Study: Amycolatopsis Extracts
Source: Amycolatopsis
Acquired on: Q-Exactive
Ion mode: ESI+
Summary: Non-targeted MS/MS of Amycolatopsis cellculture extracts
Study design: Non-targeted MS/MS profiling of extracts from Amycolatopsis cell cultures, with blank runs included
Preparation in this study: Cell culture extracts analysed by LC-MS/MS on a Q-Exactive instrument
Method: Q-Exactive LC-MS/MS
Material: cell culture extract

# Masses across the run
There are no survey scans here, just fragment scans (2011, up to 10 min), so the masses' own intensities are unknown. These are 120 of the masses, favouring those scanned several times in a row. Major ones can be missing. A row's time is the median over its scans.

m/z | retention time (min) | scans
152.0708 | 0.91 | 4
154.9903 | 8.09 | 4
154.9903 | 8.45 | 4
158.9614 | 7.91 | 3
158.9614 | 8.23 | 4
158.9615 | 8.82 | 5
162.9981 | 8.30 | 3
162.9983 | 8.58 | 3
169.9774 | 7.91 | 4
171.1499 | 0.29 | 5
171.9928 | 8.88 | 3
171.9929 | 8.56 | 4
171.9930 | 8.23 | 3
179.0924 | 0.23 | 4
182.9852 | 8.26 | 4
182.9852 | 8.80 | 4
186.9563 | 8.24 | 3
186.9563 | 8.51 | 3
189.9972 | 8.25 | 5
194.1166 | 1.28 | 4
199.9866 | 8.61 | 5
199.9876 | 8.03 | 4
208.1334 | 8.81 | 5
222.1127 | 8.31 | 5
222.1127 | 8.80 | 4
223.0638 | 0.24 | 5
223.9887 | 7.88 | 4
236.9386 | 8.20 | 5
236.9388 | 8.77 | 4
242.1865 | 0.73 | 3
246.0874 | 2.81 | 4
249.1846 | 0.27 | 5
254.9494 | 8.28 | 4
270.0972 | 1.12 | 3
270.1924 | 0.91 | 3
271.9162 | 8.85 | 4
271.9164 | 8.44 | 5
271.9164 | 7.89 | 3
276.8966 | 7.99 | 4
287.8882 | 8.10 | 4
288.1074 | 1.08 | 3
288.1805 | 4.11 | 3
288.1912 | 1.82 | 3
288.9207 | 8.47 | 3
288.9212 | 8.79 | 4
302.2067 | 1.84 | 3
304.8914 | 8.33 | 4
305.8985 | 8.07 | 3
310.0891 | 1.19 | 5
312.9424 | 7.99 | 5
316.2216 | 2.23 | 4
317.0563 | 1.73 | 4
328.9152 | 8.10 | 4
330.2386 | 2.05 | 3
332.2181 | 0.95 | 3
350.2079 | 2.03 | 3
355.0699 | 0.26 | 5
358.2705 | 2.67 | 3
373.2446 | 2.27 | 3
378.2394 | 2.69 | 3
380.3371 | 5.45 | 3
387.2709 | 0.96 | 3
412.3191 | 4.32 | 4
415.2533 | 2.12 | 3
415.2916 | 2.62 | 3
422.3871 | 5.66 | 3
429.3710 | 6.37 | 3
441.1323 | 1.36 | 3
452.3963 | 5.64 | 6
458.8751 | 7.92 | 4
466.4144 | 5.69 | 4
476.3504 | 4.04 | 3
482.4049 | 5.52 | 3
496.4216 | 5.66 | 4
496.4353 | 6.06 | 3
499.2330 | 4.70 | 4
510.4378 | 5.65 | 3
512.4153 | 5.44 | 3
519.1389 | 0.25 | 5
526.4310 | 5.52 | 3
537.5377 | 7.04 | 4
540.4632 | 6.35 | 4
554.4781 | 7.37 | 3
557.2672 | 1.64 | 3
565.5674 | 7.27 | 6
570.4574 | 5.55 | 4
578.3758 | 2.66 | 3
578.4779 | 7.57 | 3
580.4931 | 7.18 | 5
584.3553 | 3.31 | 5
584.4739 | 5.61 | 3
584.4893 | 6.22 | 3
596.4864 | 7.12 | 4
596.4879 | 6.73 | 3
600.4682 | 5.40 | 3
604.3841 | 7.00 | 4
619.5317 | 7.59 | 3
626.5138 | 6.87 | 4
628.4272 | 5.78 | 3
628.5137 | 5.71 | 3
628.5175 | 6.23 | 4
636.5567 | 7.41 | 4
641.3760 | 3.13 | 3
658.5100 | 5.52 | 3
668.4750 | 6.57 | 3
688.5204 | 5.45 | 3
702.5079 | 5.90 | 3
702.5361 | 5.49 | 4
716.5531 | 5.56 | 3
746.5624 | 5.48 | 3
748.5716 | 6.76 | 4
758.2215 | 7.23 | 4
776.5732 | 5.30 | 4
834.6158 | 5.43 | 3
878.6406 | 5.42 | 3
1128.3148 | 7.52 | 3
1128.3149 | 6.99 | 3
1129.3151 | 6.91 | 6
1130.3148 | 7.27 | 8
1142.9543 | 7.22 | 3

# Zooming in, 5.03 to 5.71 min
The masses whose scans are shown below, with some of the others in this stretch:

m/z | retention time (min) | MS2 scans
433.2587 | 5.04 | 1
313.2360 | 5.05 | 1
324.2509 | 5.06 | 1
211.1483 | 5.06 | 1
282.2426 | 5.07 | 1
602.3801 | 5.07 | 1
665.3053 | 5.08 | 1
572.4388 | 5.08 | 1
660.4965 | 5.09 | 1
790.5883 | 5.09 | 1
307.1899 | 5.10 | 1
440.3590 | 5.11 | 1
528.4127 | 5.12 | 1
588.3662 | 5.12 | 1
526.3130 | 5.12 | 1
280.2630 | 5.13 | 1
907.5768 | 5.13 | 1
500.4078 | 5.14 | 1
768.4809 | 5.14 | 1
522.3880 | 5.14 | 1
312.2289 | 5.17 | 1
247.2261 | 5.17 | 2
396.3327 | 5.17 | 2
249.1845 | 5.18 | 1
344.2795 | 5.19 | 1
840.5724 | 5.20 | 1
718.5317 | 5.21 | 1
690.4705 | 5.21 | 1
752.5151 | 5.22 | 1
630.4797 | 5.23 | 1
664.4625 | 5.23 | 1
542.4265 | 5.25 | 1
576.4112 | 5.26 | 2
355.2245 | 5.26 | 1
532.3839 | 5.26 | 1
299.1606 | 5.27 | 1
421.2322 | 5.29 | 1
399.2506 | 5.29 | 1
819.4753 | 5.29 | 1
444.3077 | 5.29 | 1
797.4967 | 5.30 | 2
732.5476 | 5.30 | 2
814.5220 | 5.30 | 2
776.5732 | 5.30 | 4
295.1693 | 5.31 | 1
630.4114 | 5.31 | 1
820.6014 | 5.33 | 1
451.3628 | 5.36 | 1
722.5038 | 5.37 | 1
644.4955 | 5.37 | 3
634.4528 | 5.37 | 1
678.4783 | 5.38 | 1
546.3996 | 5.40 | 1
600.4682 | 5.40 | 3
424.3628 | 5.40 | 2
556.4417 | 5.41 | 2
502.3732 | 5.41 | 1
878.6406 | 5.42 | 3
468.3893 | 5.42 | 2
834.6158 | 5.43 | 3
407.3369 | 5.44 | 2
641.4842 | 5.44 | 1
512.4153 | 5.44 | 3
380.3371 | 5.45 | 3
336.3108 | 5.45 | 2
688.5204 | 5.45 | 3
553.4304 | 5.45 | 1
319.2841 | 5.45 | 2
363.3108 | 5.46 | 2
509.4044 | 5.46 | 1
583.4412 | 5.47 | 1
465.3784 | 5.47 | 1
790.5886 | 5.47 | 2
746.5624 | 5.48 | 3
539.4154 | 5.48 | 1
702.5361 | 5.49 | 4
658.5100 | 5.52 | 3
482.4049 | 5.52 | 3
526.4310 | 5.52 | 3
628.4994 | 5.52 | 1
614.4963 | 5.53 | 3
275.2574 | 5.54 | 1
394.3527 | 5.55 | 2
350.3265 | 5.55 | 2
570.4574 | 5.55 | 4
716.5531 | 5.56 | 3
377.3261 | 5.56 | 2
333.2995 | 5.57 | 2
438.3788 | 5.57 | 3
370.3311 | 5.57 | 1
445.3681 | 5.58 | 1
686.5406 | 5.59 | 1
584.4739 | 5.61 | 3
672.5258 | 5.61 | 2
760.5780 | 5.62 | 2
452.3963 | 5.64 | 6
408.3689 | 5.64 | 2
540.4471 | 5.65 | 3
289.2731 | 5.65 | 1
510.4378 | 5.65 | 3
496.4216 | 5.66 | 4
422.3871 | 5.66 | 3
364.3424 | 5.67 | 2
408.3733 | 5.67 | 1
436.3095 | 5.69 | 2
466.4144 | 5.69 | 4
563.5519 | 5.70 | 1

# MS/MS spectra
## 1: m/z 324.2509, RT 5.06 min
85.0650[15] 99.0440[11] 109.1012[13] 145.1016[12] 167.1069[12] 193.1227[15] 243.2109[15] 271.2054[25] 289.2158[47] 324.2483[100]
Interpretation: Low-mass fragments fit 109.1012 C8H13+, 85.0650 C5H9O+.

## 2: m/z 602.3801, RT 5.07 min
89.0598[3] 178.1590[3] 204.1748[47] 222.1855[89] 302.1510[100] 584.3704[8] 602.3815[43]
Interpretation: Candidate ion formulas, none certain: C31H57NO8P+, score 0.61; C33H52N3O7+, score 0.32. The first would be C31H56NO8P as [M+H]+. Under C31H57NO8P+: assigned product ions: 584.3704 C31H55NO7P+, 302.1510 C14H25NO4P+, 222.1855 C14H24NO+, 204.1748 C14H22N+.

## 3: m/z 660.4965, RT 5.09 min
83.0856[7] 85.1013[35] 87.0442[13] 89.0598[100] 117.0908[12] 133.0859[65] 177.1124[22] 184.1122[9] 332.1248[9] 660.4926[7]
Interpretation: Tentative composition C36H71NO7P+. This ion alone may not settle the call.
Fragment ions: 660.4926 precursor; 332.1248 C14H23NO6P+; 184.1122 C13H14N+; 117.0908 C6H13O2+; 87.0442 C4H7O2+; 85.1013 C6H13+; 83.0856 C6H11+

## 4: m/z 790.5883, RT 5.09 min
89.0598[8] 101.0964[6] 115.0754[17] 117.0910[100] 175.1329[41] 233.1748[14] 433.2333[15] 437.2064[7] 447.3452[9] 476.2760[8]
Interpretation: Likely CC(O)COC(C)COC(C)COC(C)COC(C)COC(C)COC(C)COC(C)COC(C)COC(C)COC(C)COC(C)COC(C)CO (C39H80O14, [M+NH4]+). Class: Organooxygen compounds.
Fragment ions: 233.1748 C12H25O4+; 175.1329 C9H19O3+; 117.0910 C6H13O2+; 115.0754 C6H11O2+; 101.0964 C6H13O+; 89.0598 C4H9O2+ (*COC(C)CO)
Structure candidates for C39H80O14 [M+NH4]+, most likely first: CC(O)COC(C)COC(C)COC(C)COC(C)COC(C)COC(C)COC(C)COC(C)COC(C)COC(C)COC(C)COC(C)CO: 74%; none of these: 26%

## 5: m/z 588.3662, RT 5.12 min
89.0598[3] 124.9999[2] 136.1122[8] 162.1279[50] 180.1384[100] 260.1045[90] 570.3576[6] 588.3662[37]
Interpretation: Candidate ion formulas, none certain: C30H55NO8P+, score 0.89. The first would be C30H54NO8P as [M+H]+. Under C30H55NO8P+: fragment formulas: 570.3576 C30H53NO7P+, 260.1045 C11H19NO4P+, 180.1384 C11H18NO+, 162.1279 C11H16N+, 136.1122 C9H14N+.

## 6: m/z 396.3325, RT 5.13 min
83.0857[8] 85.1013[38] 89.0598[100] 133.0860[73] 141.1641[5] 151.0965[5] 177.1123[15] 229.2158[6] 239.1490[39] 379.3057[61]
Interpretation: [M+NH4]+ of C20H42O6; a weak lead is 2-[2-[2-[2-(2-decoxyethoxy)ethoxy]ethoxy]ethoxy]ethanol, CCCCCCCCCCOCCOCCOCCOCCOCCO or something close to it. Class: Organooxygen compounds.
Fragment ions: 379.3057 C20H43O6+ loss of NH3; 239.1490 C10H23O6+; 177.1123 C8H17O4+; 151.0965 C6H15O4+; 141.1641 C10H21+; 133.0860 C6H13O3+; 89.0598 C4H9O2+; 85.1013 C6H13+; 83.0857 C6H11+

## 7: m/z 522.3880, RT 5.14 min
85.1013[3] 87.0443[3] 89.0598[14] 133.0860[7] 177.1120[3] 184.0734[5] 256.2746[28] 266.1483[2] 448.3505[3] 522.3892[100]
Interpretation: Low-mass fragments fit 133.0860 C6H13O3+, 89.0598 C4H9O2+, 87.0443 C4H7O2+, 85.1013 C6H13+. Commonly read as 133.0860 (polyethylene glycol unit), 89.0598 (polyethylene glycol unit), though other structures fit.

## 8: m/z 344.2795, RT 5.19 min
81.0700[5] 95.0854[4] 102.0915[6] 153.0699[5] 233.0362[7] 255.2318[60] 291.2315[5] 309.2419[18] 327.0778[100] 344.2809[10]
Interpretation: Tentative composition C19H38NO4+.

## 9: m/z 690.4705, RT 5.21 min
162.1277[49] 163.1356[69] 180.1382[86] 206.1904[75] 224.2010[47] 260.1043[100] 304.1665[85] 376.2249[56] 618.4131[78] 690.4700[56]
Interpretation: Candidate ion formulas, none certain: C36H69NO9P+, score 0.80; C43H64NO6+, score 0.15. The first would be C36H68NO9P as [M+H]+. Under C36H69NO9P+: fragments: 618.4131 C32H61NO8P+, 376.2249 C18H35NO5P+, 304.1665 C14H27NO4P+, 260.1043 C11H19NO4P+, 224.2010 C14H26NO+, 206.1904 C14H24N+, 180.1382 C11H18NO+, 162.1277 C11H16N+.

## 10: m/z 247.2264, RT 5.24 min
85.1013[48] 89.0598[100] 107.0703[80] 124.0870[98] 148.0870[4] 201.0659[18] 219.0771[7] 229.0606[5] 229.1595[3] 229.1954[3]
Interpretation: Low-mass fragments fit 107.0703 C4H11O3+, 89.0598 C4H9O2+, 85.1013 C6H13+. Commonly read as 89.0598 (polyethylene glycol unit), though other structures fit.

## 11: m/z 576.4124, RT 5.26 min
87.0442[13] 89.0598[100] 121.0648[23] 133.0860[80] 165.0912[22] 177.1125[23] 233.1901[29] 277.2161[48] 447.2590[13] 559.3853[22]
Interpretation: Tentatively Anapoe-X-114, CC(C)(C)CC(C)(C)c1ccc(OCCOCCOCCOCCOCCOCCOCCOCCO)cc1 (C30H54O9, [M+NH4]+).
Fragment ions: 559.3853 C30H55O9+ loss of NH3; 447.2590 C22H39O9+; 277.2161 C18H29O2+; 233.1901 C16H25O+; 177.1125 C8H17O4+; 165.0912 C10H13O2+; 133.0860 C6H13O3+; 121.0648 C8H9O+; 89.0598 C4H9O2+; 87.0442 C4H7O2+
Structure candidates for C30H54O9 [M+NH4]+, most likely first: Anapoe-X-114, CC(C)(C)CC(C)(C)c1ccc(OCCOCCOCCOCCOCCOCCOCCOCCO)cc1: 53%; CCCCCCCCc1ccc(OCCOCCOCCOCCOCCOCCOCCOCCO)cc1: 11%; none of these: 36%

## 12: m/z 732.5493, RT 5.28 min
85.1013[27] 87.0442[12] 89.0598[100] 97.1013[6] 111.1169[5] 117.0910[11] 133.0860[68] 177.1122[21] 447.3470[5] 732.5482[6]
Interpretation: [M+NH4]+ of C36H74O13; a weak lead is CCCCCCCCCCCCOCCOCCOCCOCCOCCOCCOCCOCCOCCOCCOCCOCCO or something close to it.
Fragment ions: 732.5482 precursor; 177.1122 C8H17O4+; 133.0860 C6H13O3+; 117.0910 C6H13O2+; 111.1169 C8H15+; 97.1013 C7H13+; 89.0598 C4H9O2+; 87.0442 C4H7O2+; 85.1013 C6H13+

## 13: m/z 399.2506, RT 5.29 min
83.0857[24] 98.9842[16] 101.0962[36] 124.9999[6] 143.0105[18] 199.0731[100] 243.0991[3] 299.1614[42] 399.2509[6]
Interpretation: C18H39O7P, seen as [M+H]+. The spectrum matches Tri(butoxyethyl)phosphate, CCCCOCCOP(=O)(OCCOCCCC)OCCOCCCC (MSI level 2).
Fragment ions: 399.2509 precursor; 299.1614 C12H28O6P+ (*OP(=O)(OCCOCCCC)OCCOCCCC); 243.0991 C8H20O6P+; 199.0731 C6H16O5P+; 143.0105 C2H8O5P+; 124.9999 C2H6O4P+; 101.0962 C6H13O+ (*CCOCCCC); 98.9842 H4O4P+; 83.0857 C6H11+

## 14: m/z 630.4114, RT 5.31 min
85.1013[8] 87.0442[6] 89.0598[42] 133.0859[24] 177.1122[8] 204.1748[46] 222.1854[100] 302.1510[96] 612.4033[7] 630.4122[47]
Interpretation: Candidate ion formulas, none certain: C33H61NO8P+, score 0.65; C35H56N3O7+, score 0.34. The first would be C33H60NO8P as [M+H]+. Under C33H61NO8P+: peaks explained: 612.4033 C33H59NO7P+, 302.1510 C14H25NO4P+, 222.1854 C14H24NO+, 204.1748 C14H22N+, 87.0442 C4H7O2+, 85.1013 C6H13+.

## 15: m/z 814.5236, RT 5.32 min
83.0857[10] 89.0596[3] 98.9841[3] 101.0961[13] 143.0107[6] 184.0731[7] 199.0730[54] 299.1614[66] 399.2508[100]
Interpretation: Comes out with scan 13, and the two masses fit one molecule, C18H39O7P, as [M+H]+ there and [2M+NH4]+ here. Likely Tri(butoxyethyl)phosphate, CCCCOCCOP(=O)(OCCOCCCC)OCCOCCCC (C18H39O7P, [2M+NH4]+). This ion alone may not settle the call.
Fragment ions: 399.2508 C18H40O7P+; 299.1614 C12H28O6P+ (*OP(=O)(OCCOCCCC)OCCOCCCC); 199.0730 C6H16O5P+; 184.0731 C5H15NO4P+; 143.0107 C2H8O5P+; 101.0961 C6H13O+ (*CCOCCCC); 83.0857 C6H11+

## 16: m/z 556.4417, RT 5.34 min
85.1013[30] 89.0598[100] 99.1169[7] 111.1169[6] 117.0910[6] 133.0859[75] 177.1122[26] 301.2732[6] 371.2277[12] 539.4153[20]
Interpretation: [M+NH4]+ of C28H58O9; a weak lead is Octaethylene glycol monododecyl ether, CCCCCCCCCCCCOCCOCCOCCOCCOCCOCCOCCOCCO or something close to it.
Fragment ions: 539.4153 C28H59O9+ loss of NH3; 371.2277 C16H35O9+; 301.2732 C18H37O3+; 177.1122 C8H17O4+; 133.0859 C6H13O3+; 117.0910 C6H13O2+; 111.1169 C8H15+; 99.1169 C7H15+; 89.0598 C4H9O2+; 85.1013 C6H13+

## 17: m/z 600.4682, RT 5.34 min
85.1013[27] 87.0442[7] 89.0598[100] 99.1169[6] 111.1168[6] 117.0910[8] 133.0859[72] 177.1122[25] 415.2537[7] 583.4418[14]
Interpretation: [M+NH4]+ of C30H62O10; a weak lead is CCCCCCCCCCOCC(C)OCC(C)OCCOCCOCCOCCOCCOCCOCCO or something close to it.
Fragment ions: 583.4418 C30H63O10+ loss of NH3; 415.2537 C18H39O10+; 177.1122 C8H17O4+; 133.0859 C6H13O3+; 117.0910 C6H13O2+; 111.1168 C8H15+; 99.1169 C7H15+; 89.0598 C4H9O2+; 87.0442 C4H7O2+; 85.1013 C6H13+

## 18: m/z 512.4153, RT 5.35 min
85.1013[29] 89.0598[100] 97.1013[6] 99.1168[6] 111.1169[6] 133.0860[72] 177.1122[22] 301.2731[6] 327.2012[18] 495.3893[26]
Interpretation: Likely Dodecylheptaglycol, CCCCCCCCCCCCOCCOCCOCCOCCOCCOCCOCCO or a close isomer (C26H54O8, [M+NH4]+). Class: Organooxygen compounds.
Fragment ions: 495.3893 C26H55O8+ loss of NH3; 327.2012 C14H31O8+; 177.1122 C8H17O4+; 133.0860 C6H13O3+; 111.1169 C8H15+; 99.1168 C7H15+; 97.1013 C7H13+; 89.0598 C4H9O2+; 85.1013 C6H13+

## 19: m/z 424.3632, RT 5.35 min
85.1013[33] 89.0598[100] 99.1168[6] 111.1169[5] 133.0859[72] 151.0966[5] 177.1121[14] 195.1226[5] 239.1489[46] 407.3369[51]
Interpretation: Likely Laureth-5, CCCCCCCCCCCCOCCOCCOCCOCCOCCO or a close isomer (C22H46O6, [M+NH4]+). Class: Organooxygen compounds.
Fragment ions: 407.3369 C22H47O6+ loss of NH3; 239.1489 C10H23O6+; 195.1226 C8H19O5+; 151.0966 C6H15O4+; 111.1169 C8H15+; 99.1168 C7H15+; 85.1013 C6H13+

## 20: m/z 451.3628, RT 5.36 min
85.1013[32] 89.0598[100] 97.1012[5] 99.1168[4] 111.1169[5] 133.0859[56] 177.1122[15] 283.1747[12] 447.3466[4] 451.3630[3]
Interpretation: [M+H]+ of C24H50O7; a weak lead is Hexaethylene glycol monododecyl ether, CCCCCCCCCCCCOCCOCCOCCOCCOCCOCCO or something close to it. Class: Organooxygen compounds.
Fragment ions: 451.3630 precursor; 283.1747 C12H27O7+; 111.1169 C8H15+; 99.1168 C7H15+; 97.1012 C7H13+; 85.1013 C6H13+

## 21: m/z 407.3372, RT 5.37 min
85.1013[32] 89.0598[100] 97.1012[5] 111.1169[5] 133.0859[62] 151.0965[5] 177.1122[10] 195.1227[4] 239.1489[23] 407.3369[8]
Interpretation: Comes out with scan 19, and together they fit one molecule, C22H46O6, as [M+NH4]+ there and [M+H]+ here. Putatively Laureth-5 (C22H46O6, [M+H]+): CCCCCCCCCCCCOCCOCCOCCOCCOCCO Branching and double-bond position are not determined by this spectrum.
Fragment ions: 407.3369 precursor; 239.1489 C10H23O6+; 195.1227 C8H19O5+; 151.0965 C6H15O4+; 111.1169 C8H15+; 97.1012 C7H13+; 85.1013 C6H13+

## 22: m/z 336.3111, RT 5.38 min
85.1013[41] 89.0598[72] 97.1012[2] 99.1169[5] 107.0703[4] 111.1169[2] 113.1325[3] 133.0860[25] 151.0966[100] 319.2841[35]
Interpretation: Likely Triethylene Glycol Monododecyl Ether, CCCCCCCCCCCCOCCOCCOCCO or a close isomer (C18H38O4, [M+NH4]+).
Fragment ions: 319.2841 C18H39O4+ loss of NH3; 151.0966 C6H15O4+; 99.1169 C7H15+; 85.1013 C6H13+

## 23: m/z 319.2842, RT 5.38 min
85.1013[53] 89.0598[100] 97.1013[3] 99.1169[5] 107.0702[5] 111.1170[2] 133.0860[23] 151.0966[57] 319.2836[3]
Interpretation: Elutes with scan 22, and the two masses fit one molecule, C18H38O4, as [M+NH4]+ there and [M+H]+ here. C18H38O4, seen as [M+H]+. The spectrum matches Triethylene Glycol Monododecyl Ether, CCCCCCCCCCCCOCCOCCOCCO (MSI level 2). Chain, branch and double-bond positions are not determined.
Fragment ions: 319.2836 precursor; 151.0966 C6H15O4+; 111.1170 C8H15+; 107.0702 C4H11O3+; 99.1169 C7H15+; 97.1013 C7H13+; 85.1013 C6H13+

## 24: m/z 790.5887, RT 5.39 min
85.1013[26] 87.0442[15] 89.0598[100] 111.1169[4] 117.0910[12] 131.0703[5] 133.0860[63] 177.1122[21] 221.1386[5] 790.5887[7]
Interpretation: Ion C39H84NO14+, likely [M+NH4]+ of C39H80O14; structure open.
Fragment ions: 790.5887 precursor; 221.1386 C10H21O5+; 177.1122 C8H17O4+; 133.0860 C6H13O3+; 131.0703 C6H11O3+; 117.0910 C6H13O2+; 111.1169 C8H15+; 89.0598 C4H9O2+; 87.0442 C4H7O2+; 85.1013 C6H13+
Structure candidates for C39H80O14 [M+NH4]+, most likely first: CCCCCCCCCCCCCOCCOCCOCCOCCOCCOCCOCCOCCOCCOCCOCCOCCOCCO: 45%; CC(C)CCCCCCCCCCOCCOCCOCCOCCOCCOCCOCCOCCOCCOCCOCCOCCOCCO: 5%; none of these: 50%

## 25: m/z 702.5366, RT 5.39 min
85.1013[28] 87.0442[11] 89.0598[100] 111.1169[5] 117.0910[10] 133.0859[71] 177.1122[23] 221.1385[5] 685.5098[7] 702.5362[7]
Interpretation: Ion C35H76NO12+, likely [M+NH4]+ of C35H72O12; structure open.
Fragment ions: 702.5362 precursor; 685.5098 C35H73O12+ loss of NH3; 221.1385 C10H21O5+; 177.1122 C8H17O4+; 133.0859 C6H13O3+; 117.0910 C6H13O2+; 111.1169 C8H15+; 89.0598 C4H9O2+; 87.0442 C4H7O2+; 85.1013 C6H13+
Structure candidates for C35H72O12 [M+NH4]+, most likely first: CCCCCCCCCCCCCOCCOCCOCCOCCOCCOCCOCCOCCOCCOCCOCCO: 47%; CC(C)CCCCCCCCCCOCCOCCOCCOCCOCCOCCOCCOCCOCCOCCOCCO: 4%; none of these: 49%

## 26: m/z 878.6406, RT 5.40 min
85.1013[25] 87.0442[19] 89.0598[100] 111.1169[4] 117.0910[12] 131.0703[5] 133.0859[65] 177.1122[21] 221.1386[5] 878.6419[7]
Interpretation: [M+NH4]+ of C43H88O16; a weak lead is CCCCCCCCCCCCCOCCOCCOCCOCCOCCOCCOCCOCCOCCOCCOCCOCCOCCOCCOCCO or something close to it.
Fragment ions: 878.6419 precursor; 221.1386 C10H21O5+; 177.1122 C8H17O4+; 133.0859 C6H13O3+; 131.0703 C6H11O3+; 117.0910 C6H13O2+; 111.1169 C8H15+; 89.0598 C4H9O2+; 87.0442 C4H7O2+; 85.1013 C6H13+
Structure candidates for C43H88O16 [M+NH4]+, most likely first: CCCCCCCCCCCCCOCCOCCOCCOCCOCCOCCOCCOCCOCCOCCOCCOCCOCCOCCOCCO: 14%; none of these: 86%

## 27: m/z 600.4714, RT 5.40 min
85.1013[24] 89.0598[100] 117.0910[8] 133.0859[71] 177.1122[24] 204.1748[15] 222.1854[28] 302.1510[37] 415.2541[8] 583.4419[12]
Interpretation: Tentative composition C30H66NO10+. Class: Organooxygen compounds.
Fragment ions: 583.4419 C30H63O10+ loss of NH3; 415.2541 C18H39O10+; 222.1854 C14H24NO+; 204.1748 C14H22N+; 177.1122 C8H17O4+; 133.0859 C6H13O3+; 117.0910 C6H13O2+; 89.0598 C4H9O2+; 85.1013 C6H13+

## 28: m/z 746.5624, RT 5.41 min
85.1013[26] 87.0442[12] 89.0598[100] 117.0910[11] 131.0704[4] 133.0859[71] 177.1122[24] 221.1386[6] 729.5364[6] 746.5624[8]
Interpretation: [M+NH4]+ of C37H76O13; a weak lead is CCCCCCCCCCCCCOCCOCCOCCOCCOCCOCCOCCOCCOCCOCCOCCOCCO or something close to it.
Fragment ions: 746.5624 precursor; 729.5364 C37H77O13+ loss of NH3; 221.1386 C10H21O5+; 177.1122 C8H17O4+; 133.0859 C6H13O3+; 131.0704 C6H11O3+; 117.0910 C6H13O2+; 89.0598 C4H9O2+; 87.0442 C4H7O2+; 85.1013 C6H13+
Structure candidates for C37H76O13 [M+NH4]+, most likely first: CCCCCCCCCCCCCOCCOCCOCCOCCOCCOCCOCCOCCOCCOCCOCCOCCO: 37%; CC(C)CCCCCCCCCCOCCOCCOCCOCCOCCOCCOCCOCCOCCOCCOCCOCCO: 4%; none of these: 59%

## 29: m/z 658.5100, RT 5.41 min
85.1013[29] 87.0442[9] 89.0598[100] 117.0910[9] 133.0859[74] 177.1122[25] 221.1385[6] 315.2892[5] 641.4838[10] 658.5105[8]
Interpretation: [M+NH4]+ of C33H68O11; a weak lead is C13-Alcohol-10-ethoxylate, CCCCCCCCCCCCCOCCOCCOCCOCCOCCOCCOCCOCCOCCOCCO or something close to it.
Fragment ions: 658.5105 precursor; 641.4838 C33H69O11+ loss of NH3; 315.2892 C19H39O3+; 221.1385 C10H21O5+; 177.1122 C8H17O4+; 133.0859 C6H13O3+; 117.0910 C6H13O2+; 89.0598 C4H9O2+; 87.0442 C4H7O2+; 85.1013 C6H13+
Structure candidates for C33H68O11 [M+NH4]+, most likely first: C13-Alcohol-10-ethoxylate, CCCCCCCCCCCCCOCCOCCOCCOCCOCCOCCOCCOCCOCCOCCO: 38%; CC(C)CCCCCCCCCCOCCOCCOCCOCCOCCOCCOCCOCCOCCOCCO: 4%; none of these: 58%

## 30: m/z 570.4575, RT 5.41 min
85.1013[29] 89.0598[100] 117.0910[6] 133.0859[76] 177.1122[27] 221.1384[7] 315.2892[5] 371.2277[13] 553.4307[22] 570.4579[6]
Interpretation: Ion C29H64NO9+, likely [M+NH4]+ of C29H60O9; structure open. Class: Organooxygen compounds.
Fragment ions: 570.4579 precursor; 553.4307 C29H61O9+ loss of NH3; 371.2277 C16H35O9+; 221.1384 C10H21O5+; 177.1122 C8H17O4+; 133.0859 C6H13O3+; 117.0910 C6H13O2+; 89.0598 C4H9O2+; 85.1013 C6H13+
Structure candidates for C29H60O9 [M+NH4]+, most likely first: CCCCCCCCCCCCCOCCOCCOCCOCCOCCOCCOCCOCCO: 24%; CCCCCCCCCCCCOCCOCCOCCOCCOCCOCCOCCOCCOC: 4%; CC(C)CCCCCCCCCCOCCOCCOCCOCCOCCOCCOCCOCCO: 3%; none of these: 69%

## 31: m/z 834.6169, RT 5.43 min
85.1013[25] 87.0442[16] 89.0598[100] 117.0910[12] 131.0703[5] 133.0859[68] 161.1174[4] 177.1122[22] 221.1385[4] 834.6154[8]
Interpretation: [M+NH4]+ of C41H84O15; a weak lead is CCCCCCCCCCCCCOCCOCCOCCOCCOCCOCCOCCOCCOCCOCCOCCOCCOCCOCCO or something close to it. Class: Organooxygen compounds.
Fragment ions: 834.6154 precursor; 221.1385 C10H21O5+; 177.1122 C8H17O4+; 133.0859 C6H13O3+; 131.0703 C6H11O3+; 117.0910 C6H13O2+; 89.0598 C4H9O2+; 87.0442 C4H7O2+; 85.1013 C6H13+
Structure candidates for C41H84O15 [M+NH4]+, most likely first: CCCCCCCCCCCCCOCCOCCOCCOCCOCCOCCOCCOCCOCCOCCOCCOCCOCCOCCO: 37%; CC(C)CCCCCCCCCCOCCOCCOCCOCCOCCOCCOCCOCCOCCOCCOCCOCCOCCOCCO: 5%; none of these: 58%

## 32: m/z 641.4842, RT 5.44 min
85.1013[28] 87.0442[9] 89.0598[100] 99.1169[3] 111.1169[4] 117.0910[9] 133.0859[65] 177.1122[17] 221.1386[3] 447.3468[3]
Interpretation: Appears at about the same time as scan 29, and together they fit one molecule, C33H68O11, as [M+NH4]+ there and [M+H]+ here. [M+H]+ of C33H68O11; a weak lead is C13-Alcohol-10-ethoxylate, CCCCCCCCCCCCCOCCOCCOCCOCCOCCOCCOCCOCCOCCOCCO or something close to it. Class: Organooxygen compounds.
Fragment ions: 177.1122 C8H17O4+; 133.0859 C6H13O3+; 117.0910 C6H13O2+; 111.1169 C8H15+; 89.0598 C4H9O2+; 87.0442 C4H7O2+; 85.1013 C6H13+
Structure candidates for C33H68O11 [M+H]+, most likely first: C13-Alcohol-10-ethoxylate, CCCCCCCCCCCCCOCCOCCOCCOCCOCCOCCOCCOCCOCCOCCO: 34%; CC(C)CCCCCCCCCCOCCOCCOCCOCCOCCOCCOCCOCCOCCOCCO: 3%; none of these: 63%

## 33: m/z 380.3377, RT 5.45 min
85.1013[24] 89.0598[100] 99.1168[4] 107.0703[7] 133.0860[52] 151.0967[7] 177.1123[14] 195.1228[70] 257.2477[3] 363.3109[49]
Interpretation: Likely 3,6,9,12-Tetraoxatetracosan-1-ol, CCCCCCCCCCCCOCCOCCOCCOCCO or a close isomer (C20H42O5, [M+NH4]+).
Fragment ions: 363.3109 C20H43O5+ loss of NH3; 195.1228 C8H19O5+; 151.0967 C6H15O4+; 107.0703 C4H11O3+; 85.1013 C6H13+

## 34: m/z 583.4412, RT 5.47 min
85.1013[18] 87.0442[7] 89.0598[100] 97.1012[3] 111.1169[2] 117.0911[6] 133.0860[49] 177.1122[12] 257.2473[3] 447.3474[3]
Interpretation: Appears at about the same time as scan 17, and together they fit one molecule, C30H62O10, as [M+NH4]+ there and [M+H]+ here. From this scan alone: Likely Polidocanol, CCCCCCCCCCCCOCCOCCOCCOCCOCCOCCOCCOCCOCCO or a close isomer (C30H62O10, [M+H]+).
Fragment ions: 177.1122 C8H17O4+; 133.0860 C6H13O3+; 117.0911 C6H13O2+; 89.0598 C4H9O2+; 87.0442 C4H7O2+; 85.1013 C6H13+

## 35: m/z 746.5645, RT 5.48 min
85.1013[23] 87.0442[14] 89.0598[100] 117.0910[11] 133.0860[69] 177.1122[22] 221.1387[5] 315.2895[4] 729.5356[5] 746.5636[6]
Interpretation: [M+NH4]+ of C37H76O13; a weak lead is CCCCCCCCCCCCCOCCOCCOCCOCCOCCOCCOCCOCCOCCOCCOCCOCCO or something close to it.
Fragment ions: 746.5636 precursor; 729.5356 C37H77O13+ loss of NH3; 315.2895 C19H39O3+; 221.1387 C10H21O5+; 177.1122 C8H17O4+; 133.0860 C6H13O3+; 117.0910 C6H13O2+; 89.0598 C4H9O2+; 87.0442 C4H7O2+; 85.1013 C6H13+
Structure candidates for C37H76O13 [M+NH4]+, most likely first: CCCCCCCCCCCCCOCCOCCOCCOCCOCCOCCOCCOCCOCCOCCOCCOCCO: 37%; CC(C)CCCCCCCCCCOCCOCCOCCOCCOCCOCCOCCOCCOCCOCCOCCOCCO: 4%; none of these: 59%

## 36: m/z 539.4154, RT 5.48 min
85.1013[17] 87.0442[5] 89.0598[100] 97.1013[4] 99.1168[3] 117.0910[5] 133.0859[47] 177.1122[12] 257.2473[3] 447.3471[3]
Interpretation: Appears at about the same time as scan 16, and the two masses fit one molecule, C28H58O9, as [M+NH4]+ there and [M+H]+ here. Likely Octaethylene glycol monododecyl ether, CCCCCCCCCCCCOCCOCCOCCOCCOCCOCCOCCOCCO or a close isomer (C28H58O9, [M+H]+).
Fragment ions: 177.1122 C8H17O4+; 133.0859 C6H13O3+; 117.0910 C6H13O2+; 89.0598 C4H9O2+; 87.0442 C4H7O2+; 85.1013 C6H13+

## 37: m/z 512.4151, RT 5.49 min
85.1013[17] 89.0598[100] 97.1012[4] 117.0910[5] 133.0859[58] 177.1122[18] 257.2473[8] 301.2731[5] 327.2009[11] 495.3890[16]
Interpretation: Likely Dodecylheptaglycol, CCCCCCCCCCCCOCCOCCOCCOCCOCCOCCOCCO or a close isomer (C26H54O8, [M+NH4]+).
Fragment ions: 495.3890 C26H55O8+ loss of NH3; 327.2009 C14H31O8+; 257.2473 C16H33O2+; 177.1122 C8H17O4+; 133.0859 C6H13O3+; 117.0910 C6H13O2+; 89.0598 C4H9O2+; 85.1013 C6H13+

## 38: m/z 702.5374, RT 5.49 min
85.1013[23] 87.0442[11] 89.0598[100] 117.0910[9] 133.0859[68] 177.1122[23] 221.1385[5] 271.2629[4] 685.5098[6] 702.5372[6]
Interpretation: Ion C35H76NO12+, likely [M+NH4]+ of C35H72O12; structure open. Class: Organooxygen compounds.
Fragment ions: 702.5372 precursor; 685.5098 C35H73O12+ loss of NH3; 271.2629 C17H35O2+; 221.1385 C10H21O5+; 177.1122 C8H17O4+; 133.0859 C6H13O3+; 117.0910 C6H13O2+; 89.0598 C4H9O2+; 87.0442 C4H7O2+; 85.1013 C6H13+
Structure candidates for C35H72O12 [M+NH4]+, most likely first: CCCCCCCCCCCCCOCCOCCOCCOCCOCCOCCOCCOCCOCCOCCOCCO: 47%; CC(C)CCCCCCCCCCOCCOCCOCCOCCOCCOCCOCCOCCOCCOCCOCCO: 4%; none of these: 49%

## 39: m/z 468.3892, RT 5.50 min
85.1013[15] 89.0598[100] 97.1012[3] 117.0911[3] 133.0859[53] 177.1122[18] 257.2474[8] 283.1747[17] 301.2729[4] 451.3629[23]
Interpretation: Elutes with scan 20, and together they fit one molecule, C24H50O7, as [M+H]+ there and [M+NH4]+ here. That would make the ion C24H54NO7+.
Fragment ions: 451.3629 C24H51O7+ loss of NH3; 283.1747 C12H27O7+; 257.2474 C16H33O2+; 85.1013 C6H13+
Structure candidates for C24H50O7 [M+NH4]+, most likely first: Hexaethylene glycol monododecyl ether, CCCCCCCCCCCCOCCOCCOCCOCCOCCOCCO: 38%; CCCCCCCCCCC(C)OCCOCCOCCOCCOCCOCCO (in silico): 5%; none of these: 57%

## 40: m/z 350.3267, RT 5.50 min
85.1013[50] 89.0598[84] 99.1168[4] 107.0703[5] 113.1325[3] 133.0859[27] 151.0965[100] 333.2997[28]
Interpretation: [M+NH4]+ of C19H40O4; a weak lead is 2-[2-(2-tridecoxyethoxy)ethoxy]ethanol, CCCCCCCCCCCCCOCCOCCOCCO or something close to it.
Fragment ions: 333.2997 C19H41O4+ loss of NH3; 151.0965 C6H15O4+; 107.0703 C4H11O3+; 99.1168 C7H15+; 85.1013 C6H13+

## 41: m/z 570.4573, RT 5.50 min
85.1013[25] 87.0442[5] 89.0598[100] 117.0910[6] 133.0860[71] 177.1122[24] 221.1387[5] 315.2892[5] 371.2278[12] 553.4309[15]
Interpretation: Ion C29H64NO9+, likely [M+NH4]+ of C29H60O9; structure open.
Fragment ions: 553.4309 C29H61O9+ loss of NH3; 371.2278 C16H35O9+; 221.1387 C10H21O5+; 177.1122 C8H17O4+; 133.0860 C6H13O3+; 117.0910 C6H13O2+; 89.0598 C4H9O2+; 87.0442 C4H7O2+; 85.1013 C6H13+
Structure candidates for C29H60O9 [M+NH4]+, most likely first: CCCCCCCCCCCCCOCCOCCOCCOCCOCCOCCOCCOCCO: 24%; CCCCCCCCCCCCOCCOCCOCCOCCOCCOCCOCCOCCOC: 4%; CC(C)CCCCCCCCCCOCCOCCOCCOCCOCCOCCOCCOCCO: 3%; none of these: 69%

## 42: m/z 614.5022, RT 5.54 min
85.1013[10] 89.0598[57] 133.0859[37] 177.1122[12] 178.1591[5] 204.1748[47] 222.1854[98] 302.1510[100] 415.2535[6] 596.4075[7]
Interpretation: Candidate ion formulas, none certain: C35H68NO7+, score 0.24. Low-mass fragments fit 89.0598 C4H9O2+, 85.1013 C6H13+. Commonly read as 89.0598 (polyethylene glycol unit), though other structures fit.

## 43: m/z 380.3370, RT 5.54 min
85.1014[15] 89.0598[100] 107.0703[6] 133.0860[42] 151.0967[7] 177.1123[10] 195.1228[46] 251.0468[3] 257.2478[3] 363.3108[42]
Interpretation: Likely 3,6,9,12-Tetraoxatetracosan-1-ol, CCCCCCCCCCCCOCCOCCOCCOCCO or a close isomer (C20H42O5, [M+NH4]+).
Fragment ions: 363.3108 C20H43O5+ loss of NH3; 195.1228 C8H19O5+; 151.0967 C6H15O4+; 107.0703 C4H11O3+; 85.1014 C6H13+

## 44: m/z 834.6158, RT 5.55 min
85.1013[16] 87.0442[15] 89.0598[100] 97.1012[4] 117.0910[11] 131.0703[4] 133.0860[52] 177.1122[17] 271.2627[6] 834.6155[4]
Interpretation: [M+NH4]+ of C41H84O15; a weak lead is CCCCCCCCCCCCCOCCOCCOCCOCCOCCOCCOCCOCCOCCOCCOCCOCCOCCOCCO or something close to it.
Fragment ions: 834.6155 precursor; 271.2627 C17H35O2+; 177.1122 C8H17O4+; 133.0860 C6H13O3+; 131.0703 C6H11O3+; 117.0910 C6H13O2+; 97.1012 C7H13+; 89.0598 C4H9O2+; 87.0442 C4H7O2+; 85.1013 C6H13+
Structure candidates for C41H84O15 [M+NH4]+, most likely first: CCCCCCCCCCCCCOCCOCCOCCOCCOCCOCCOCCOCCOCCOCCOCCOCCOCCOCCO: 37%; CC(C)CCCCCCCCCCOCCOCCOCCOCCOCCOCCOCCOCCOCCOCCOCCOCCOCCOCCO: 5%; none of these: 58%

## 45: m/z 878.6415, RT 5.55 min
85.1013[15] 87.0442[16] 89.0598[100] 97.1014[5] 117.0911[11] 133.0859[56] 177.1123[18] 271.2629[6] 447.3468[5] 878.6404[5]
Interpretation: [M+NH4]+ of C43H88O16; a weak lead is CCCCCCCCCCCCCOCCOCCOCCOCCOCCOCCOCCOCCOCCOCCOCCOCCOCCOCCOCCO or something close to it. Class: Organooxygen compounds.
Fragment ions: 878.6404 precursor; 447.3468 C28H47O4+; 271.2629 C17H35O2+; 177.1123 C8H17O4+; 133.0859 C6H13O3+; 117.0911 C6H13O2+; 97.1014 C7H13+; 89.0598 C4H9O2+; 87.0442 C4H7O2+; 85.1013 C6H13+
Structure candidates for C43H88O16 [M+NH4]+, most likely first: CCCCCCCCCCCCCOCCOCCOCCOCCOCCOCCOCCOCCOCCOCCOCCOCCOCCOCCOCCO: 14%; none of these: 86%

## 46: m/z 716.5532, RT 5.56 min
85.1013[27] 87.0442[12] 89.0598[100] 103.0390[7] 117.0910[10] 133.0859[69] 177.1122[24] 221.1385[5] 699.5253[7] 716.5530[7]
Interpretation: [M+NH4]+ of C36H74O12; a weak lead is CCCCCCCCCCCCCCOCCOCCOCCOCCOCCOCCOCCOCCOCCOCCOCCO or something close to it. Class: Organooxygen compounds.
Fragment ions: 716.5530 precursor; 699.5253 C36H75O12+ loss of NH3; 221.1385 C10H21O5+; 177.1122 C8H17O4+; 133.0859 C6H13O3+; 117.0910 C6H13O2+; 103.0390 C4H7O3+; 89.0598 C4H9O2+; 87.0442 C4H7O2+; 85.1013 C6H13+

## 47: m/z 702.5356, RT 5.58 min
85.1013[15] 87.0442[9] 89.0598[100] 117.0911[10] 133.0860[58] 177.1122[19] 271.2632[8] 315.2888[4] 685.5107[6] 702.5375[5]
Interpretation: Ion C35H76NO12+, likely [M+NH4]+ of C35H72O12; structure open.
Fragment ions: 702.5375 precursor; 685.5107 C35H73O12+ loss of NH3; 315.2888 C19H39O3+; 271.2632 C17H35O2+; 177.1122 C8H17O4+; 133.0860 C6H13O3+; 117.0911 C6H13O2+; 89.0598 C4H9O2+; 87.0442 C4H7O2+; 85.1013 C6H13+
Structure candidates for C35H72O12 [M+NH4]+, most likely first: CCCCCCCCCCCCCOCCOCCOCCOCCOCCOCCOCCOCCOCCOCCOCCO: 47%; CC(C)CCCCCCCCCCOCCOCCOCCOCCOCCOCCOCCOCCOCCOCCOCCO: 4%; none of these: 49%

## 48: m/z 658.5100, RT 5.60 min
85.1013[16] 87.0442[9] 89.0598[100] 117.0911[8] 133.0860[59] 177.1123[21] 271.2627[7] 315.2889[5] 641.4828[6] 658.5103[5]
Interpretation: [M+NH4]+ of C33H68O11; a weak lead is C13-Alcohol-10-ethoxylate, CCCCCCCCCCCCCOCCOCCOCCOCCOCCOCCOCCOCCOCCOCCO or something close to it.
Fragment ions: 658.5103 precursor; 641.4828 C33H69O11+ loss of NH3; 315.2889 C19H39O3+; 271.2627 C17H35O2+; 177.1123 C8H17O4+; 133.0860 C6H13O3+; 117.0911 C6H13O2+; 89.0598 C4H9O2+; 87.0442 C4H7O2+; 85.1013 C6H13+
Structure candidates for C33H68O11 [M+NH4]+, most likely first: C13-Alcohol-10-ethoxylate, CCCCCCCCCCCCCOCCOCCOCCOCCOCCOCCOCCOCCOCCOCCO: 41%; CC(C)CCCCCCCCCCOCCOCCOCCOCCOCCOCCOCCOCCOCCOCCO: 5%; none of these: 54%

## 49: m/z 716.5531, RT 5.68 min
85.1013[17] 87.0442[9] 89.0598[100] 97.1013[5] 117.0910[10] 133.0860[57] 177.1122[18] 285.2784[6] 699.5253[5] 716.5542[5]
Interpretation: [M+NH4]+ of C36H74O12; a weak lead is CCCCCCCCCCCCCCOCCOCCOCCOCCOCCOCCOCCOCCOCCOCCOCCO or something close to it.
Fragment ions: 716.5542 precursor; 699.5253 C36H75O12+ loss of NH3; 285.2784 C18H37O2+; 177.1122 C8H17O4+; 133.0860 C6H13O3+; 117.0910 C6H13O2+; 97.1013 C7H13+; 89.0598 C4H9O2+; 87.0442 C4H7O2+; 85.1013 C6H13+

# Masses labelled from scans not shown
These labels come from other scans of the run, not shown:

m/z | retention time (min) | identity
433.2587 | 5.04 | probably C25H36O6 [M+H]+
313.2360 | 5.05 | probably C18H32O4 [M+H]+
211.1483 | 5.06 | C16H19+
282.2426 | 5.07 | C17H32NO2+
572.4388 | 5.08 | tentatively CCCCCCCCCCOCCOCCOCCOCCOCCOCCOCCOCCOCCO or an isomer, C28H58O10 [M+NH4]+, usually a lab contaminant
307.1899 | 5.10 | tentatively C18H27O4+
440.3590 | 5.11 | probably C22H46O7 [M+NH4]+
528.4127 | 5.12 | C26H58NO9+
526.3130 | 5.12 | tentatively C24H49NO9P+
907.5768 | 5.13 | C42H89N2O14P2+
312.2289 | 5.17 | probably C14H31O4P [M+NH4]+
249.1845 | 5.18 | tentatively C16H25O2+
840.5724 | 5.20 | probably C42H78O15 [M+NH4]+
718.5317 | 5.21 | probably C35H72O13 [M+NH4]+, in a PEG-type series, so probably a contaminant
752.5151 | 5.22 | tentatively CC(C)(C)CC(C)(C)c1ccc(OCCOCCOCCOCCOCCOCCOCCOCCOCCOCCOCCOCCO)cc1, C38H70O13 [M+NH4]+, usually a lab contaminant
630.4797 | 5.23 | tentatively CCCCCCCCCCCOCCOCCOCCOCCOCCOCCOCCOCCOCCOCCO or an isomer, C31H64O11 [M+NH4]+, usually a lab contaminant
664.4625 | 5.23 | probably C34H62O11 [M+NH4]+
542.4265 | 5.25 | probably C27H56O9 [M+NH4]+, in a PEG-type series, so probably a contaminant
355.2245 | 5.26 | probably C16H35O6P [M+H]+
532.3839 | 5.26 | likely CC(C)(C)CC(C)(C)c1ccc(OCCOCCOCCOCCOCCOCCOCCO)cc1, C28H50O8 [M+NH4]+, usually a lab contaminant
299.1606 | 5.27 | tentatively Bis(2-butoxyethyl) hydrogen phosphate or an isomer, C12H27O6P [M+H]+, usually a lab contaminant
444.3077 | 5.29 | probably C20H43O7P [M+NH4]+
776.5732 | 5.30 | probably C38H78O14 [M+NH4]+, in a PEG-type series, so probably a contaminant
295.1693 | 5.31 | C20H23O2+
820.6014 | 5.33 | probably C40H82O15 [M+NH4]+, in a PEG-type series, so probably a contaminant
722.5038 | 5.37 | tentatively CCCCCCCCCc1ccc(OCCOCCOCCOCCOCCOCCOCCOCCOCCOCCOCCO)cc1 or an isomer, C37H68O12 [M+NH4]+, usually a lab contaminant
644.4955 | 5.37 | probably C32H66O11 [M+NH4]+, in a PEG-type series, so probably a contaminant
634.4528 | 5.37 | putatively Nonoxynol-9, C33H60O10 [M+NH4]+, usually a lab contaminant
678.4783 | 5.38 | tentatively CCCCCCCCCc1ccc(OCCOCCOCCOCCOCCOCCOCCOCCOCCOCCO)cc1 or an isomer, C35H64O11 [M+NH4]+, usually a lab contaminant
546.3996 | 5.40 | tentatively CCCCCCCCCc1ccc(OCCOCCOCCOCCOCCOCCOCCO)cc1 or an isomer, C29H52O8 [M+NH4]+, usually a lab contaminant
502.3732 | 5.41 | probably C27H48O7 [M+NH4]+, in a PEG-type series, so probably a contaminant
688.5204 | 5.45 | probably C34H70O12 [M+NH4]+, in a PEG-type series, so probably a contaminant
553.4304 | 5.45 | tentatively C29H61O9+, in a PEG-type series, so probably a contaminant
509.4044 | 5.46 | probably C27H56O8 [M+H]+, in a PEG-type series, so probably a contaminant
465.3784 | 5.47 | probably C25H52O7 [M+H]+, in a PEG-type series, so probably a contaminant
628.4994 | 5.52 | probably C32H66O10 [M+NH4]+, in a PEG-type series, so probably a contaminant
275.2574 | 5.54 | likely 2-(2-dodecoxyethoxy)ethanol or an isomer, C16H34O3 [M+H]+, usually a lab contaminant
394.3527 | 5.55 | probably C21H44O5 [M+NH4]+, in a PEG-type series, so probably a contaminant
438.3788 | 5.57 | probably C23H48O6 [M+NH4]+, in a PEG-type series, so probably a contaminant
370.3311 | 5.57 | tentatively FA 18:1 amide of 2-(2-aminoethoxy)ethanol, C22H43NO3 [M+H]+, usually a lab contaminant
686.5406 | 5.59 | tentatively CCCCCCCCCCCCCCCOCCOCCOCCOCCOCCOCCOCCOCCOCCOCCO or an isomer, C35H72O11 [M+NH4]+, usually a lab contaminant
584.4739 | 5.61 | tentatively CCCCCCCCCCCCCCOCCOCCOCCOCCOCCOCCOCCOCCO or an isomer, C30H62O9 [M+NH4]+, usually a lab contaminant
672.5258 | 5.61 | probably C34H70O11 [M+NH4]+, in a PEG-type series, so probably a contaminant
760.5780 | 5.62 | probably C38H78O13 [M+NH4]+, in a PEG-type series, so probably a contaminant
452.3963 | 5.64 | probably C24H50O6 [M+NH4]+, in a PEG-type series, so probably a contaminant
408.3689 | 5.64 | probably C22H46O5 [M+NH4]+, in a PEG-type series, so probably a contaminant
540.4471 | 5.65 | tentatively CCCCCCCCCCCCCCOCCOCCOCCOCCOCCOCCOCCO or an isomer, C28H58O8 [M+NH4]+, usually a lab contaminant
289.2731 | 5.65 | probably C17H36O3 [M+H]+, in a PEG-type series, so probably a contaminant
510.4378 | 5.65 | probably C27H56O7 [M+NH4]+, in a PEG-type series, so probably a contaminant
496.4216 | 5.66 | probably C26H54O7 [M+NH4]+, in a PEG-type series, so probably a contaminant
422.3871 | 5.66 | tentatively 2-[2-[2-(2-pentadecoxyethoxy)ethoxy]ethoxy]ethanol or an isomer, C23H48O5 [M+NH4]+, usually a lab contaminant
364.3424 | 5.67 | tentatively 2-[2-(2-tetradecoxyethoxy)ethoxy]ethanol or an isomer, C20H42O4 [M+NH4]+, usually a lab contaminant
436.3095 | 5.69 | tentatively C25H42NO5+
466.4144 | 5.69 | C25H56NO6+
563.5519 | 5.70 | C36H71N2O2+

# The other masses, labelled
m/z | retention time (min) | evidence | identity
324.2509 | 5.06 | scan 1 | not assigned
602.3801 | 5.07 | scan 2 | not assigned
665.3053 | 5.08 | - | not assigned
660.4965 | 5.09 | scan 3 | tentatively C36H71NO7P+
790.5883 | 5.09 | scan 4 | likely CC(O)COC(C)COC(C)COC(C)COC(C)COC(C)COC(C)COC(C)COC(C)COC(C)COC(C)COC(C)COC(C)CO, C39H80O14 [M+NH4]+, usually a lab contaminant
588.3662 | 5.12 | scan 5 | not assigned
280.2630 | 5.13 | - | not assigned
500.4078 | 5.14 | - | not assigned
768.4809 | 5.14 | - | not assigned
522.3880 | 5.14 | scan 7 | not assigned
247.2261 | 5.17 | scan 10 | not assigned
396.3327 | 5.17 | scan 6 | tentatively 2-[2-[2-[2-(2-decoxyethoxy)ethoxy]ethoxy]ethoxy]ethanol or an isomer, C20H42O6 [M+NH4]+, usually a lab contaminant
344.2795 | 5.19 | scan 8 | tentatively C19H38NO4+
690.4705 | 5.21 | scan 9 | not assigned
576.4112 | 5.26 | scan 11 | tentatively Anapoe-X-114, C30H54O9 [M+NH4]+, usually a lab contaminant
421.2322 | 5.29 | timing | probably [M+Na]+ of the molecule that gives 399.2506 (putatively Tri(butoxyethyl)phosphate), usually a lab contaminant
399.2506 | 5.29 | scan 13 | putatively Tri(butoxyethyl)phosphate, C18H39O7P [M+H]+, usually a lab contaminant
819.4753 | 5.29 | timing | probably [2M+Na]+ of the molecule that gives 399.2506 (putatively Tri(butoxyethyl)phosphate), usually a lab contaminant
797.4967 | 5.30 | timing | probably [2M+H]+ of the molecule that gives 399.2506 (putatively Tri(butoxyethyl)phosphate), usually a lab contaminant
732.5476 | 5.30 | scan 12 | tentatively CCCCCCCCCCCCOCCOCCOCCOCCOCCOCCOCCOCCOCCOCCOCCOCCO or an isomer, C36H74O13 [M+NH4]+, usually a lab contaminant
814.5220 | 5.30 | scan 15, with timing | probably [2M+NH4]+ of the molecule that gives 399.2506 (putatively Tri(butoxyethyl)phosphate), usually a lab contaminant
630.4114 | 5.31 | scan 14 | not assigned
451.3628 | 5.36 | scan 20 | tentatively Hexaethylene glycol monododecyl ether or an isomer, C24H50O7 [M+H]+, usually a lab contaminant
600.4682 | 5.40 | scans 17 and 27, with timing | tentatively CCCCCCCCCCOCC(C)OCC(C)OCCOCCOCCOCCOCCOCCOCCO or an isomer, C30H62O10 [M+NH4]+, usually a lab contaminant, though it may just be [M+NH4]+ of the molecule that gives 583.4412 (likely Polidocanol or an isomer), usually a lab contaminant
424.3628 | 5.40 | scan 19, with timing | probably [M+NH4]+ of the molecule that gives 407.3369 (putatively Laureth-5 or an isomer), usually a lab contaminant
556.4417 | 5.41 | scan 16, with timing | probably [M+NH4]+ of the molecule that gives 539.4154 (likely Octaethylene glycol monododecyl ether or an isomer), usually a lab contaminant
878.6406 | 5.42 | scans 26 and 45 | tentatively CCCCCCCCCCCCCOCCOCCOCCOCCOCCOCCOCCOCCOCCOCCOCCOCCOCCOCCOCCO or an isomer, C43H88O16 [M+NH4]+, usually a lab contaminant
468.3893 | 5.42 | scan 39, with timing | probably [M+NH4]+ of the molecule that gives 451.3628 (tentatively Hexaethylene glycol monododecyl ether or an isomer), usually a lab contaminant
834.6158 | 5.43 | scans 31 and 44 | tentatively CCCCCCCCCCCCCOCCOCCOCCOCCOCCOCCOCCOCCOCCOCCOCCOCCOCCOCCO or an isomer, C41H84O15 [M+NH4]+, usually a lab contaminant
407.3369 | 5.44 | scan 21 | putatively Laureth-5 or an isomer, C22H46O6 [M+H]+, usually a lab contaminant
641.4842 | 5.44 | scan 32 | tentatively C13-Alcohol-10-ethoxylate or an isomer, C33H68O11 [M+H]+, usually a lab contaminant
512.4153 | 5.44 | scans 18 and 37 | likely Dodecylheptaglycol or an isomer, C26H54O8 [M+NH4]+, usually a lab contaminant
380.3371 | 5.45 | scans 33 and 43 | likely 3,6,9,12-Tetraoxatetracosan-1-ol or an isomer, C20H42O5 [M+NH4]+, usually a lab contaminant
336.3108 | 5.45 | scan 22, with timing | probably [M+NH4]+ of the molecule that gives 319.2841 (putatively Triethylene Glycol Monododecyl Ether or an isomer), usually a lab contaminant
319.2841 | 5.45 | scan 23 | putatively Triethylene Glycol Monododecyl Ether or an isomer, C18H38O4 [M+H]+, usually a lab contaminant
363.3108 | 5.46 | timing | probably [M+H]+ of the molecule that gives 380.3371 (likely 3,6,9,12-Tetraoxatetracosan-1-ol or an isomer), usually a lab contaminant
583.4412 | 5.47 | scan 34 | likely Polidocanol or an isomer, C30H62O10 [M+H]+, usually a lab contaminant
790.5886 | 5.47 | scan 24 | probably C39H80O14 [M+NH4]+
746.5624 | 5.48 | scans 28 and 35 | tentatively CCCCCCCCCCCCCOCCOCCOCCOCCOCCOCCOCCOCCOCCOCCOCCOCCO or an isomer, C37H76O13 [M+NH4]+, usually a lab contaminant
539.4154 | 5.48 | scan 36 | likely Octaethylene glycol monododecyl ether or an isomer, C28H58O9 [M+H]+, usually a lab contaminant
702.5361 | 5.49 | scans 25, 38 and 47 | probably C35H72O12 [M+NH4]+
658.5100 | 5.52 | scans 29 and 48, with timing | probably [M+NH4]+ of the molecule that gives 641.4842 (tentatively C13-Alcohol-10-ethoxylate or an isomer), usually a lab contaminant
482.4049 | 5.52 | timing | probably [M+NH4]+ of the molecule that gives 465.3784 (C25H52O7), in a PEG-type series, so probably a contaminant
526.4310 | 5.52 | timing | probably [M+NH4]+ of the molecule that gives 509.4044 (C27H56O8), in a PEG-type series, so probably a contaminant
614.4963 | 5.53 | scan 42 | not assigned
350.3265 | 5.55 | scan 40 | tentatively 2-[2-(2-tridecoxyethoxy)ethoxy]ethanol or an isomer, C19H40O4 [M+NH4]+, usually a lab contaminant
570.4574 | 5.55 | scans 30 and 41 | probably C29H60O9 [M+NH4]+, in a PEG-type series, so probably a contaminant
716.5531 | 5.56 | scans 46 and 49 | tentatively CCCCCCCCCCCCCCOCCOCCOCCOCCOCCOCCOCCOCCOCCOCCOCCO or an isomer, C36H74O12 [M+NH4]+, usually a lab contaminant
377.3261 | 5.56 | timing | probably [M+H]+ of the molecule that gives 394.3527 (C21H44O5), in a PEG-type series, so probably a contaminant
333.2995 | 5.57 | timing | probably [M+H]+ of the molecule that gives 350.3265 (tentatively 2-[2-(2-tridecoxyethoxy)ethoxy]ethanol or an isomer), usually a lab contaminant
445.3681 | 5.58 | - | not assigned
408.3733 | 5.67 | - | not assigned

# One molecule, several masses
- At 5.29 min, 5 masses probably come from one molecule, putatively Tri(butoxyethyl)phosphate (C18H39O7P), usually a lab contaminant: 399.2506 [M+H]+, 421.2322 [M+Na]+, 797.4967 [2M+H]+, 819.4753 [2M+Na]+ and 814.5220 [2M+NH4]+.
- At 5.36 min, 2 masses probably come from one molecule, tentatively Hexaethylene glycol monododecyl ether or an isomer (C24H50O7), usually a lab contaminant: 451.3628 [M+H]+ and 468.3893 [M+NH4]+.
- At 5.44 min, 2 masses probably come from one molecule, putatively Laureth-5 or an isomer (C22H46O6), usually a lab contaminant: 407.3369 [M+H]+ and 424.3628 [M+NH4]+.
- At 5.44 min, 2 masses probably come from one molecule, tentatively C13-Alcohol-10-ethoxylate or an isomer (C33H68O11), usually a lab contaminant: 641.4842 [M+H]+ and 658.5100 [M+NH4]+.
- At 5.45 min, 2 masses probably come from one molecule, likely 3,6,9,12-Tetraoxatetracosan-1-ol or an isomer (C20H42O5), usually a lab contaminant: 380.3371 [M+NH4]+ and 363.3108 [M+H]+.
- At 5.45 min, 2 masses probably come from one molecule, putatively Triethylene Glycol Monododecyl Ether or an isomer (C18H38O4), usually a lab contaminant: 319.2841 [M+H]+ and 336.3108 [M+NH4]+.
- At 5.46 min, 2 masses probably come from one molecule, C27H56O8, in a PEG-type series, so probably a contaminant: 509.4044 [M+H]+ and 526.4310 [M+NH4]+.
- At 5.47 min, 2 masses probably come from one molecule, C25H52O7, in a PEG-type series, so probably a contaminant: 465.3784 [M+H]+ and 482.4049 [M+NH4]+.
- At 5.48 min, 2 masses probably come from one molecule, likely Octaethylene glycol monododecyl ether or an isomer (C28H58O9), usually a lab contaminant: 539.4154 [M+H]+ and 556.4417 [M+NH4]+.
- At 5.55 min, 2 masses probably come from one molecule, C21H44O5, in a PEG-type series, so probably a contaminant: 394.3527 [M+NH4]+ and 377.3261 [M+H]+.
- At 5.55 min, 2 masses probably come from one molecule, tentatively 2-[2-(2-tridecoxyethoxy)ethoxy]ethanol or an isomer (C19H40O4), usually a lab contaminant: 350.3265 [M+NH4]+ and 333.2995 [M+H]+.